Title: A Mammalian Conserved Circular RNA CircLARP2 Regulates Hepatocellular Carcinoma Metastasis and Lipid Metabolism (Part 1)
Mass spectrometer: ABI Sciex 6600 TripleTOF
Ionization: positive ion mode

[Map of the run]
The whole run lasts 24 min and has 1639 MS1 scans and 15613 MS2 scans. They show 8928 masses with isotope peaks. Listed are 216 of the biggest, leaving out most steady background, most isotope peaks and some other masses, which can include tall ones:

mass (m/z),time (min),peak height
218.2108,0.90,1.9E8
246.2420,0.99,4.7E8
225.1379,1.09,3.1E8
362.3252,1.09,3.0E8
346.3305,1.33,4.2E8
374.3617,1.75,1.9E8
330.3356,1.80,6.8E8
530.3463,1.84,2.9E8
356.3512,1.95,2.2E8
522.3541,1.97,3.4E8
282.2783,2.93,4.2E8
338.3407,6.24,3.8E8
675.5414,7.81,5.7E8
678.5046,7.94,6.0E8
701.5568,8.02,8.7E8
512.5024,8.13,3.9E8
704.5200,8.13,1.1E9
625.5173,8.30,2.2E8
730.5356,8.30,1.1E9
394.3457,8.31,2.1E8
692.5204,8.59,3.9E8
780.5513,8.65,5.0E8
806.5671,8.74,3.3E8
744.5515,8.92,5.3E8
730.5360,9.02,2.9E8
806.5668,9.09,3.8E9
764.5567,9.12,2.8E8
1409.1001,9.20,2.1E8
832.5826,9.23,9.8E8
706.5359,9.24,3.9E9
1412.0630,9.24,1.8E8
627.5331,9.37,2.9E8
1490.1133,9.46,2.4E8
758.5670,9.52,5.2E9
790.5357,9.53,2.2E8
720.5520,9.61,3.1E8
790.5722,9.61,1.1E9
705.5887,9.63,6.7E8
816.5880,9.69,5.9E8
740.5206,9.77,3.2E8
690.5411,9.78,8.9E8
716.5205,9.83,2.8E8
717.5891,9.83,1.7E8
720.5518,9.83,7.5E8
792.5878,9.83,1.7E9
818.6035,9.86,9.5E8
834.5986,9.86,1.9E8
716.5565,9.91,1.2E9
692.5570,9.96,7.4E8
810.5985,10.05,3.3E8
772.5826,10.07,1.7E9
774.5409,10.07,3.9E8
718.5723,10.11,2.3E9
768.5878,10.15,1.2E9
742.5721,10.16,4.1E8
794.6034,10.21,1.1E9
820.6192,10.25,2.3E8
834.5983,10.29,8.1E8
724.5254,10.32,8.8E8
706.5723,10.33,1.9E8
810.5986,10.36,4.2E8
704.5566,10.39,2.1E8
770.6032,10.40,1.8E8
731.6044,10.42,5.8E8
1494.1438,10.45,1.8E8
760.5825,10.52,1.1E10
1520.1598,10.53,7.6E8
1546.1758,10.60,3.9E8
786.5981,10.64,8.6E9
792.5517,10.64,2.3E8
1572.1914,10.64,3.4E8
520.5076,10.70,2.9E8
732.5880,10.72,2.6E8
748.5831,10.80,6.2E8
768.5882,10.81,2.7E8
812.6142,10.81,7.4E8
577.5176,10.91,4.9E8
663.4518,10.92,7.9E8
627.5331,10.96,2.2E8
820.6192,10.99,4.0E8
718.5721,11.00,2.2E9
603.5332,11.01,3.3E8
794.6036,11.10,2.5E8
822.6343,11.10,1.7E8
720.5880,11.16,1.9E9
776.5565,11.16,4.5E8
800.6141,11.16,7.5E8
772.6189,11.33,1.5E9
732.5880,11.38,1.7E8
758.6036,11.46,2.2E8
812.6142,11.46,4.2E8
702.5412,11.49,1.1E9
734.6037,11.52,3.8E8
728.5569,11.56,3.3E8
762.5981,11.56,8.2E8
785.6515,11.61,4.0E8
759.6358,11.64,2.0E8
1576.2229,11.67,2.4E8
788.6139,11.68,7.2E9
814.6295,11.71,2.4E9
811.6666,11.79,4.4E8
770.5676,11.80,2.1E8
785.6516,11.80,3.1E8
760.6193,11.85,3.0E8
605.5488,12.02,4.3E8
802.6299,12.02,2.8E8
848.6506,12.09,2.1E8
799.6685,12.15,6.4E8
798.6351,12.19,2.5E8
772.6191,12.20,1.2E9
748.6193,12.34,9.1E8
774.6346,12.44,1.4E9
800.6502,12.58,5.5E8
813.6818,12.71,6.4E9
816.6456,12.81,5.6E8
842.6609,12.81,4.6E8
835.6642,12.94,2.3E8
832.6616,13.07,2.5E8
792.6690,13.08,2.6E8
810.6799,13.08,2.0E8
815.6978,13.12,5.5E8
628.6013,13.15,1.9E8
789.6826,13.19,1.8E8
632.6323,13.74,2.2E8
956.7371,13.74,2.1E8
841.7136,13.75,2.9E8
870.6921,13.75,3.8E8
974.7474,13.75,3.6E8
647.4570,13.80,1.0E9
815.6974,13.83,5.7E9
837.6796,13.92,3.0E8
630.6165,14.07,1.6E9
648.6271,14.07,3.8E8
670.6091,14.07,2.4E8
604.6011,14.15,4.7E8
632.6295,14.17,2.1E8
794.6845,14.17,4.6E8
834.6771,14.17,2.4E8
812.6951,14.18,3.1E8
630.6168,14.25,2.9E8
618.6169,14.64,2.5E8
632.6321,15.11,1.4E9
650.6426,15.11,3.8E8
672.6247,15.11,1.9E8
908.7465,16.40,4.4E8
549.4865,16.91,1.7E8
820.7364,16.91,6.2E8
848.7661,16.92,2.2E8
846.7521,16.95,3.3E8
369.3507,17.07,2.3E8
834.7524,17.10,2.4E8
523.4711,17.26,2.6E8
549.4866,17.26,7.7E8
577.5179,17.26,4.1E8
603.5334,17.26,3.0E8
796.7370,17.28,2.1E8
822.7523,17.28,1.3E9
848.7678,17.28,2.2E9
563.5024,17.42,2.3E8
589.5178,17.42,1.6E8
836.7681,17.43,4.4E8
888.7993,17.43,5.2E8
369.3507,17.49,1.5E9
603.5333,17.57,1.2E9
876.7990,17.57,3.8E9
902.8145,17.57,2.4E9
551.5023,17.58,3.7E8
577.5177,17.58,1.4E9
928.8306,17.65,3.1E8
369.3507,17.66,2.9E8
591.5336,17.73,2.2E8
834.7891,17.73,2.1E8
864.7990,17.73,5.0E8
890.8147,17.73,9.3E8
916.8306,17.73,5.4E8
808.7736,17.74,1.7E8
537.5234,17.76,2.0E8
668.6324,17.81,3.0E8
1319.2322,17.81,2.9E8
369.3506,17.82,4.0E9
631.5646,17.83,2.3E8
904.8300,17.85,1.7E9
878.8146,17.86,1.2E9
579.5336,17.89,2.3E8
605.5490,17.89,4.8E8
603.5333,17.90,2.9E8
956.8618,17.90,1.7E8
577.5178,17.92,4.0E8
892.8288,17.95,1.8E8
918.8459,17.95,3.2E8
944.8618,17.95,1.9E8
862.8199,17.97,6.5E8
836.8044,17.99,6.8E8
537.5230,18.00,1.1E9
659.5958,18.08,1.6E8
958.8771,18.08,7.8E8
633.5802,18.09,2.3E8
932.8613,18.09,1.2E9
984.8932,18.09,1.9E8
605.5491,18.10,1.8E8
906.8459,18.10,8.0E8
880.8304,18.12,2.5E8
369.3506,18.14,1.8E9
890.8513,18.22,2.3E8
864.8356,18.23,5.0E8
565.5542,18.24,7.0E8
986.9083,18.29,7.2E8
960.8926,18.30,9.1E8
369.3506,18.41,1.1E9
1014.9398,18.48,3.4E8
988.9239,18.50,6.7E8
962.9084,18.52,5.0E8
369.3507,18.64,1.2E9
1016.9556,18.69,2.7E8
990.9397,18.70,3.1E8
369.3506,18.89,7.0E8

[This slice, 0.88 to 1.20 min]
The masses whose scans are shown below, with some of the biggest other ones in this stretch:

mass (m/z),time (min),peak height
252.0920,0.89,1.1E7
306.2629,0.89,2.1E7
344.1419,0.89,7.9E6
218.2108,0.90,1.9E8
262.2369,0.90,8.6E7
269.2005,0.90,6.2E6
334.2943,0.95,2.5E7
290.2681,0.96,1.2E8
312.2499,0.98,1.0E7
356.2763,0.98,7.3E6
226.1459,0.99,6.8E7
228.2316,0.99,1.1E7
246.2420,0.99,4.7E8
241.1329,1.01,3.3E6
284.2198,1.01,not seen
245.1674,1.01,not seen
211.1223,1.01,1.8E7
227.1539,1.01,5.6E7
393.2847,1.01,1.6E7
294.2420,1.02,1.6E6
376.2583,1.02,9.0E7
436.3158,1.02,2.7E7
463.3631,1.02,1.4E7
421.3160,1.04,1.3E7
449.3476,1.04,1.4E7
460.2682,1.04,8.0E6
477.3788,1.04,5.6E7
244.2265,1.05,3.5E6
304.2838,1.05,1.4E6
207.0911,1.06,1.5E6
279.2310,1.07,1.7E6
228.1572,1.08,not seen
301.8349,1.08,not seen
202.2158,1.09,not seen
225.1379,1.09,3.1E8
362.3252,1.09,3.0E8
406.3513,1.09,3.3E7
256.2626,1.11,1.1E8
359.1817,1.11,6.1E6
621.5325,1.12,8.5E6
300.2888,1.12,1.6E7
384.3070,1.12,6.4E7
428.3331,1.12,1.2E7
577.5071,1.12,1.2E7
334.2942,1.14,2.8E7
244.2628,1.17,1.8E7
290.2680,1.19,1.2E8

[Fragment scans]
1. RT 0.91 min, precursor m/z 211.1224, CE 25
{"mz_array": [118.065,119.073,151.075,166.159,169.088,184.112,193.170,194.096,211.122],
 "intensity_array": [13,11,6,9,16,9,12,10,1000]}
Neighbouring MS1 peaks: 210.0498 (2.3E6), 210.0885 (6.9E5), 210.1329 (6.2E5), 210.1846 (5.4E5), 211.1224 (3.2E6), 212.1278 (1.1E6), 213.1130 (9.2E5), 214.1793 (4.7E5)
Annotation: Tentative composition C14H15N2+.
Chance of each structure for C14H14N2 [M+H]+:
- 42% 4-[(E)-2-(4-aminophenyl)ethenyl]aniline, Nc1ccc(C=Cc2ccc(N)cc2)cc1
- 58% something else
Assigned peaks:
- 118.065 C8H8N+ (loss of C6H7N)
- 119.073 C8H9N+•
- 169.088 C12H11N+•
- 184.112 C13H14N+ (loss of HCN)
- 194.096 C14H12N+ (loss of NH3)
- 211.122 precursor

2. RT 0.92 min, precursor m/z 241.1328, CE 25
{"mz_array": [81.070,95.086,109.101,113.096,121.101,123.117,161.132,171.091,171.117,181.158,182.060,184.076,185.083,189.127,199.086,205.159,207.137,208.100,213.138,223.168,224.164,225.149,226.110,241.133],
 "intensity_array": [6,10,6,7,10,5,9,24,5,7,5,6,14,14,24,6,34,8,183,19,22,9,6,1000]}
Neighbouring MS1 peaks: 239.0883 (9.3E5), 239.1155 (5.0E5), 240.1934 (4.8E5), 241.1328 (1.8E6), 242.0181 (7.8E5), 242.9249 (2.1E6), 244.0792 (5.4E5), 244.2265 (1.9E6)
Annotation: Composition C15H17N2O+; not identified further.
Assigned peaks:
- 95.086 C7H11+
- 121.101 C9H13+
- 171.091 C11H11N2+ (loss of C4H6O)
- 199.086 C12H11N2O+ (loss of C3H6)
- 213.138 C14H17N2+ (loss of CO)
- 241.133 precursor

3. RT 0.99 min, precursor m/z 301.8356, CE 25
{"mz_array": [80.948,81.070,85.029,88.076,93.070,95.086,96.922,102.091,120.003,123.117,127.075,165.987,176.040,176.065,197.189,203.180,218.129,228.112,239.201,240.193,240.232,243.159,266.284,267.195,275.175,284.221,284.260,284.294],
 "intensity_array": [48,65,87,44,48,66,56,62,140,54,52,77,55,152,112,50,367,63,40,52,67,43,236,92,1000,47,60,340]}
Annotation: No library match. No confident formula. Fragments with one fitting formula: 95.086 C7H11+, 85.029 C4H5O2+, 81.070 C6H9+.

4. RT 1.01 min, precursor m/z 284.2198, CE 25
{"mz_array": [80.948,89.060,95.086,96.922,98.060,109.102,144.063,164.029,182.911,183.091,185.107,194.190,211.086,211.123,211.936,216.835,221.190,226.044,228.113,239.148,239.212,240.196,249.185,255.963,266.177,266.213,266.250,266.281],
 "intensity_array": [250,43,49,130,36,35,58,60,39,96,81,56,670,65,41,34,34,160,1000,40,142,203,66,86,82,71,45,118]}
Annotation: Composition C14H31NNaO3+; not identified further. This ion alone may not settle the call.

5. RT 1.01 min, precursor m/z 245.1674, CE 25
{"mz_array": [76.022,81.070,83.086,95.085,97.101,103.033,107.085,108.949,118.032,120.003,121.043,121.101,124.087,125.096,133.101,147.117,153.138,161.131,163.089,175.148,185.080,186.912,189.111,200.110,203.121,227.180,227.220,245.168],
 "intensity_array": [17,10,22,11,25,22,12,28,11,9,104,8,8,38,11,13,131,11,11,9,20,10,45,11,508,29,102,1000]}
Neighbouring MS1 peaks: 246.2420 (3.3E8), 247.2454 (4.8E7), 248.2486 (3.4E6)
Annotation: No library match. Ranked ion formulas (unconfirmed): C12H25N2OS+ 0.25. Precursor loses C3H6 to 203.121. Fragments with one fitting formula: 153.138 C9H17N2+, 125.096 C8H13O+.

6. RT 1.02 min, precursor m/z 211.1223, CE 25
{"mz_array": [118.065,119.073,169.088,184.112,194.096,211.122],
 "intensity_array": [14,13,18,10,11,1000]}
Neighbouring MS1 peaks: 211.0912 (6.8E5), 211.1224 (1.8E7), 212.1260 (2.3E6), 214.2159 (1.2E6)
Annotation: Composition C14H15N2+; not identified further.
Assigned peaks:
- 118.065 C8H8N+ (loss of C6H7N)
- 119.073 C8H9N+•
- 169.088 C12H11N+•
- 184.112 C13H14N+ (loss of HCN)
- 194.096 C14H12N+ (loss of NH3)
- 211.122 precursor

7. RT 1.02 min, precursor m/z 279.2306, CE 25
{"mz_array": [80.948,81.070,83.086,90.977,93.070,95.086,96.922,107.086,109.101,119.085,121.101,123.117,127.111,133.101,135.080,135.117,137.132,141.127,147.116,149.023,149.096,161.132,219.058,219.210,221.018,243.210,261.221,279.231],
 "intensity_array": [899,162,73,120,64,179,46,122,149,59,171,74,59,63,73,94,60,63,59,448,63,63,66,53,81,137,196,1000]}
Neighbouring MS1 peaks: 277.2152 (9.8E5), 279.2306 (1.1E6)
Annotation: Composition C18H31O2+; not identified further.

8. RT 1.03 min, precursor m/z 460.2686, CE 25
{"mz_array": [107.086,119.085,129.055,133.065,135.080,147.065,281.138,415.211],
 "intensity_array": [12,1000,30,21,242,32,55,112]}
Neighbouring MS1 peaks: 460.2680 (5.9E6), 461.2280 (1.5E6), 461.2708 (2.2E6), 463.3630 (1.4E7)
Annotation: Level 4: C26H38NO6+.
Assigned peaks:
- 119.085 C9H11+
- 135.080 C9H11O+
- 281.138 C15H21O5+
- 415.211 C24H31O6+ (loss of C2H7N)

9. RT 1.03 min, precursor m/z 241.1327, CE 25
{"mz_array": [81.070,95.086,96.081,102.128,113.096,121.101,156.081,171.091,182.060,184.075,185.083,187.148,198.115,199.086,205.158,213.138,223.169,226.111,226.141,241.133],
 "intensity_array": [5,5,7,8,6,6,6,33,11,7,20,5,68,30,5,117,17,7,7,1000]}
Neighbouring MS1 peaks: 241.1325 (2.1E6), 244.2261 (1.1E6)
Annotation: Composition C15H17N2O+; not identified further.
Assigned peaks:
- 81.070 C6H9+
- 95.086 C7H11+
- 96.081 C6H10N+
- 113.096 C7H13O+
- 121.101 C9H13+
- 156.081 C11H10N+ (loss of C4H7NO)
- 171.091 C11H11N2+ (loss of C4H6O)
- 182.060 C12H8NO+ (loss of C3H9N)
- 184.075 C12H10NO+ (loss of C3H7N)
- 185.083 C12H11NO+•
- 198.115 C13H14N2+•
- 199.086 C12H11N2O+ (loss of C3H6)
- 213.138 C14H17N2+ (loss of CO)
- 241.133 precursor

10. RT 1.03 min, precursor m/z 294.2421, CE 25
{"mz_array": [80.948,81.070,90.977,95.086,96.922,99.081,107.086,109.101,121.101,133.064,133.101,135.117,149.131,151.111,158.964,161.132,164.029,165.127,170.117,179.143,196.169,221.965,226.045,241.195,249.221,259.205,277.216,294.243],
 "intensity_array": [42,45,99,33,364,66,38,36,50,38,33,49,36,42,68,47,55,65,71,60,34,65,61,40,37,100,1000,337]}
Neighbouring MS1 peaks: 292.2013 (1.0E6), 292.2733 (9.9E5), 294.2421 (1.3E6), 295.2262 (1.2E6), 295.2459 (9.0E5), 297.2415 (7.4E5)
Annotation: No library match. No confident formula. Precursor loses NH3 to 277.216. Fragments with one fitting formula: 170.117 C9H16NO2+, 165.127 C11H17O+, 99.081 C6H11O+.

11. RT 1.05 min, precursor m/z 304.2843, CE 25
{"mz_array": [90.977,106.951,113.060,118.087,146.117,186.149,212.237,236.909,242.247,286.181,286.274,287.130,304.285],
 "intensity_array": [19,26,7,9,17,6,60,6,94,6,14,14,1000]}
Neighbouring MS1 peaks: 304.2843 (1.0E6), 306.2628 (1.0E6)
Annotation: Tentative composition C17H38NO3+.
Assigned peaks:
- 113.060 C6H9O2+
- 118.087 C5H12NO2+
- 146.117 C7H16NO2+
- 212.237 C14H30N+ (loss of C3H8O3)
- 242.247 C15H32NO+ (loss of C2H6O2)
- 286.274 C17H36NO2+ (loss of H2O)
- 304.285 precursor

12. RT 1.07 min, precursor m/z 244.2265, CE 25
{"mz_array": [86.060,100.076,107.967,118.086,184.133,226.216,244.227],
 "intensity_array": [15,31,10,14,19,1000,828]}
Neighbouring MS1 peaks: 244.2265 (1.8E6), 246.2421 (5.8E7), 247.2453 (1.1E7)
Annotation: Likely formula C14H29NO2 ([M+H]+, ion C14H30NO2+).
Assigned peaks:
- 226.216 C14H28NO+ (loss of H2O)
- 244.227 precursor

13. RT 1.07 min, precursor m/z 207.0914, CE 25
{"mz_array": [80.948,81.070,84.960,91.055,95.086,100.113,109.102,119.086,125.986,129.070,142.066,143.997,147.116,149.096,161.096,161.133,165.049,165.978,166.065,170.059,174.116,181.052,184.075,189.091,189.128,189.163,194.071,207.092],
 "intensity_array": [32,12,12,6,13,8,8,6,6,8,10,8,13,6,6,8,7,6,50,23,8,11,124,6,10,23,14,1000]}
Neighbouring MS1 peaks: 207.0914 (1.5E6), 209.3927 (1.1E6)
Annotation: Reads as calcium adduct ion (CaC8H15N4+).

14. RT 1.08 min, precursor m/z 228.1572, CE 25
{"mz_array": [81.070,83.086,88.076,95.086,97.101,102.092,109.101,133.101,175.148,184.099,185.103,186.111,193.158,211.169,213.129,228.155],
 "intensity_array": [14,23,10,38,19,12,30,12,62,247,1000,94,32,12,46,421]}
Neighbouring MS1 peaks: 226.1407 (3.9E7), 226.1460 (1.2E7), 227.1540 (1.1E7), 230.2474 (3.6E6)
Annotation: Composition C15H19N2+; not identified further. The selected precursor is its M+1 isotope peak.

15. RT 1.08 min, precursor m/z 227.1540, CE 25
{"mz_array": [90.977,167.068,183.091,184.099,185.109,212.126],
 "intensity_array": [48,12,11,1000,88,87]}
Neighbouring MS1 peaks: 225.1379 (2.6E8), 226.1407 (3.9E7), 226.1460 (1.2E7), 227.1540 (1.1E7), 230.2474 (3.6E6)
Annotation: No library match. Ranked ion formulas (unconfirmed): C15H19N2+ 0.68. Top candidate: [M+H]+ of C15H18N2.

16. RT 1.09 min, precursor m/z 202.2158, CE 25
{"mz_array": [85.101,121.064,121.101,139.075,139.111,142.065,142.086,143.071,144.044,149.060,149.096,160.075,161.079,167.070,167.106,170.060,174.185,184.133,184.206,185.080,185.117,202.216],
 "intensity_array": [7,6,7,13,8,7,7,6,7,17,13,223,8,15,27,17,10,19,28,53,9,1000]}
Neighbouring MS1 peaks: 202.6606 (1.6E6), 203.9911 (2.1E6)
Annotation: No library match. No confident formula. Precursor loses H2O to 184.206.

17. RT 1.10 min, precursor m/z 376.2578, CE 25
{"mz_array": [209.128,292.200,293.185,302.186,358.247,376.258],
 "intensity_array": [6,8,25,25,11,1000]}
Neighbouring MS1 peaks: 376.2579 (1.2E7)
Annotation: Likely CC(C)(C)C(=O)Nc1cc(NC(=O)C(C)(C)C)cc(NC(=O)C(C)(C)C)c1 (C21H33N3O3, [M+H]+).

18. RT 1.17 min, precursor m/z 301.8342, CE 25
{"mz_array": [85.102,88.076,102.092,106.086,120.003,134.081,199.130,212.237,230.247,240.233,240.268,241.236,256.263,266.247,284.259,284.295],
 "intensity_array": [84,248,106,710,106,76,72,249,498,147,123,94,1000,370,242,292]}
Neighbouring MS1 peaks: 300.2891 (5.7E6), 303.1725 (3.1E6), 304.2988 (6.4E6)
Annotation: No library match. No confident formula. Fragments with one fitting formula: 88.076 C4H10NO+.

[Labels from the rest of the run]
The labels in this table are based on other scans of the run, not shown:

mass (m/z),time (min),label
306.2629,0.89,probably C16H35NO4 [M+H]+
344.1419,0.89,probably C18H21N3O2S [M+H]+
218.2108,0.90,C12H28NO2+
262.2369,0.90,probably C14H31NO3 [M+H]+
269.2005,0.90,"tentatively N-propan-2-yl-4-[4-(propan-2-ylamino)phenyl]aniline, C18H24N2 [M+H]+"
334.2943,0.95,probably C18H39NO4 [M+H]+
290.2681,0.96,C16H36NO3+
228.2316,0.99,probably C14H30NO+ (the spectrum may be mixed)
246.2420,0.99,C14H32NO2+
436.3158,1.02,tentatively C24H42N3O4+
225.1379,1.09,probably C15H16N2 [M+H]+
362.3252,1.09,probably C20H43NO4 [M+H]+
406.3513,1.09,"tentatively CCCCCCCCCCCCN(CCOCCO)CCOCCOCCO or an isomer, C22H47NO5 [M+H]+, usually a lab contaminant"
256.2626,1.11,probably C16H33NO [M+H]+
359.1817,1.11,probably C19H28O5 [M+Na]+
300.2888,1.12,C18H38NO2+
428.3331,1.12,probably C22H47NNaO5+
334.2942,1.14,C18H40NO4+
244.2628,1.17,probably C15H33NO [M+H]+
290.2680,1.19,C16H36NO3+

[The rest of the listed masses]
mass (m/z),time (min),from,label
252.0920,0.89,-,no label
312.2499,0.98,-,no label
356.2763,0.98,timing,probably [M+Na]+ of the molecule that gives 334.2943 (C18H39NO4)
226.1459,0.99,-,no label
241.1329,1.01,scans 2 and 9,C15H17N2O+
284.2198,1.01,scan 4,"probably C14H31NNaO3+ (not in the survey scan, so doubtful)"
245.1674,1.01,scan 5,no label
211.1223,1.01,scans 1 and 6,tentatively C14H15N2+
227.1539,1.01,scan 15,no label
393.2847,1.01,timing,"probably [M+NH4]+ of the molecule that gives 376.2583 (C21H33N3O3), usually a lab contaminant"
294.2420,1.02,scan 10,no label
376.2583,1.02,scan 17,"likely CC(C)(C)C(=O)Nc1cc(NC(=O)C(C)(C)C)cc(NC(=O)C(C)(C)C)c1, C21H33N3O3 [M+H]+, usually a lab contaminant"
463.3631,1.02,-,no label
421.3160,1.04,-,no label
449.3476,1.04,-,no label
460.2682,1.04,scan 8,C26H38NO6+
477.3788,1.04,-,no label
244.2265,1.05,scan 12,probably C14H29NO2 [M+H]+
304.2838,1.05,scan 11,tentatively C17H38NO3+
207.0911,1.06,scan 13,probably a calcium adduct ion
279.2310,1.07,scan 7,probably C18H31O2+
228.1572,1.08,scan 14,"perhaps an isotope peak of C15H19N2+ (not in the survey scan, so doubtful)"
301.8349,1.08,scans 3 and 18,no label
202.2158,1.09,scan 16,no label
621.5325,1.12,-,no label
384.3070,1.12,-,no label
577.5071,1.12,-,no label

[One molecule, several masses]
- At 0.95 min, 2 masses probably come from one molecule, C18H39NO4: 334.2943 [M+H]+ and 356.2763 [M+Na]+.
- At 1.02 min, 2 masses probably come from one molecule, likely CC(C)(C)C(=O)Nc1cc(NC(=O)C(C)(C)C)cc(NC(=O)C(C)(C)C)c1 (C21H33N3O3), usually a lab contaminant: 376.2583 [M+H]+ and 393.2847 [M+NH4]+.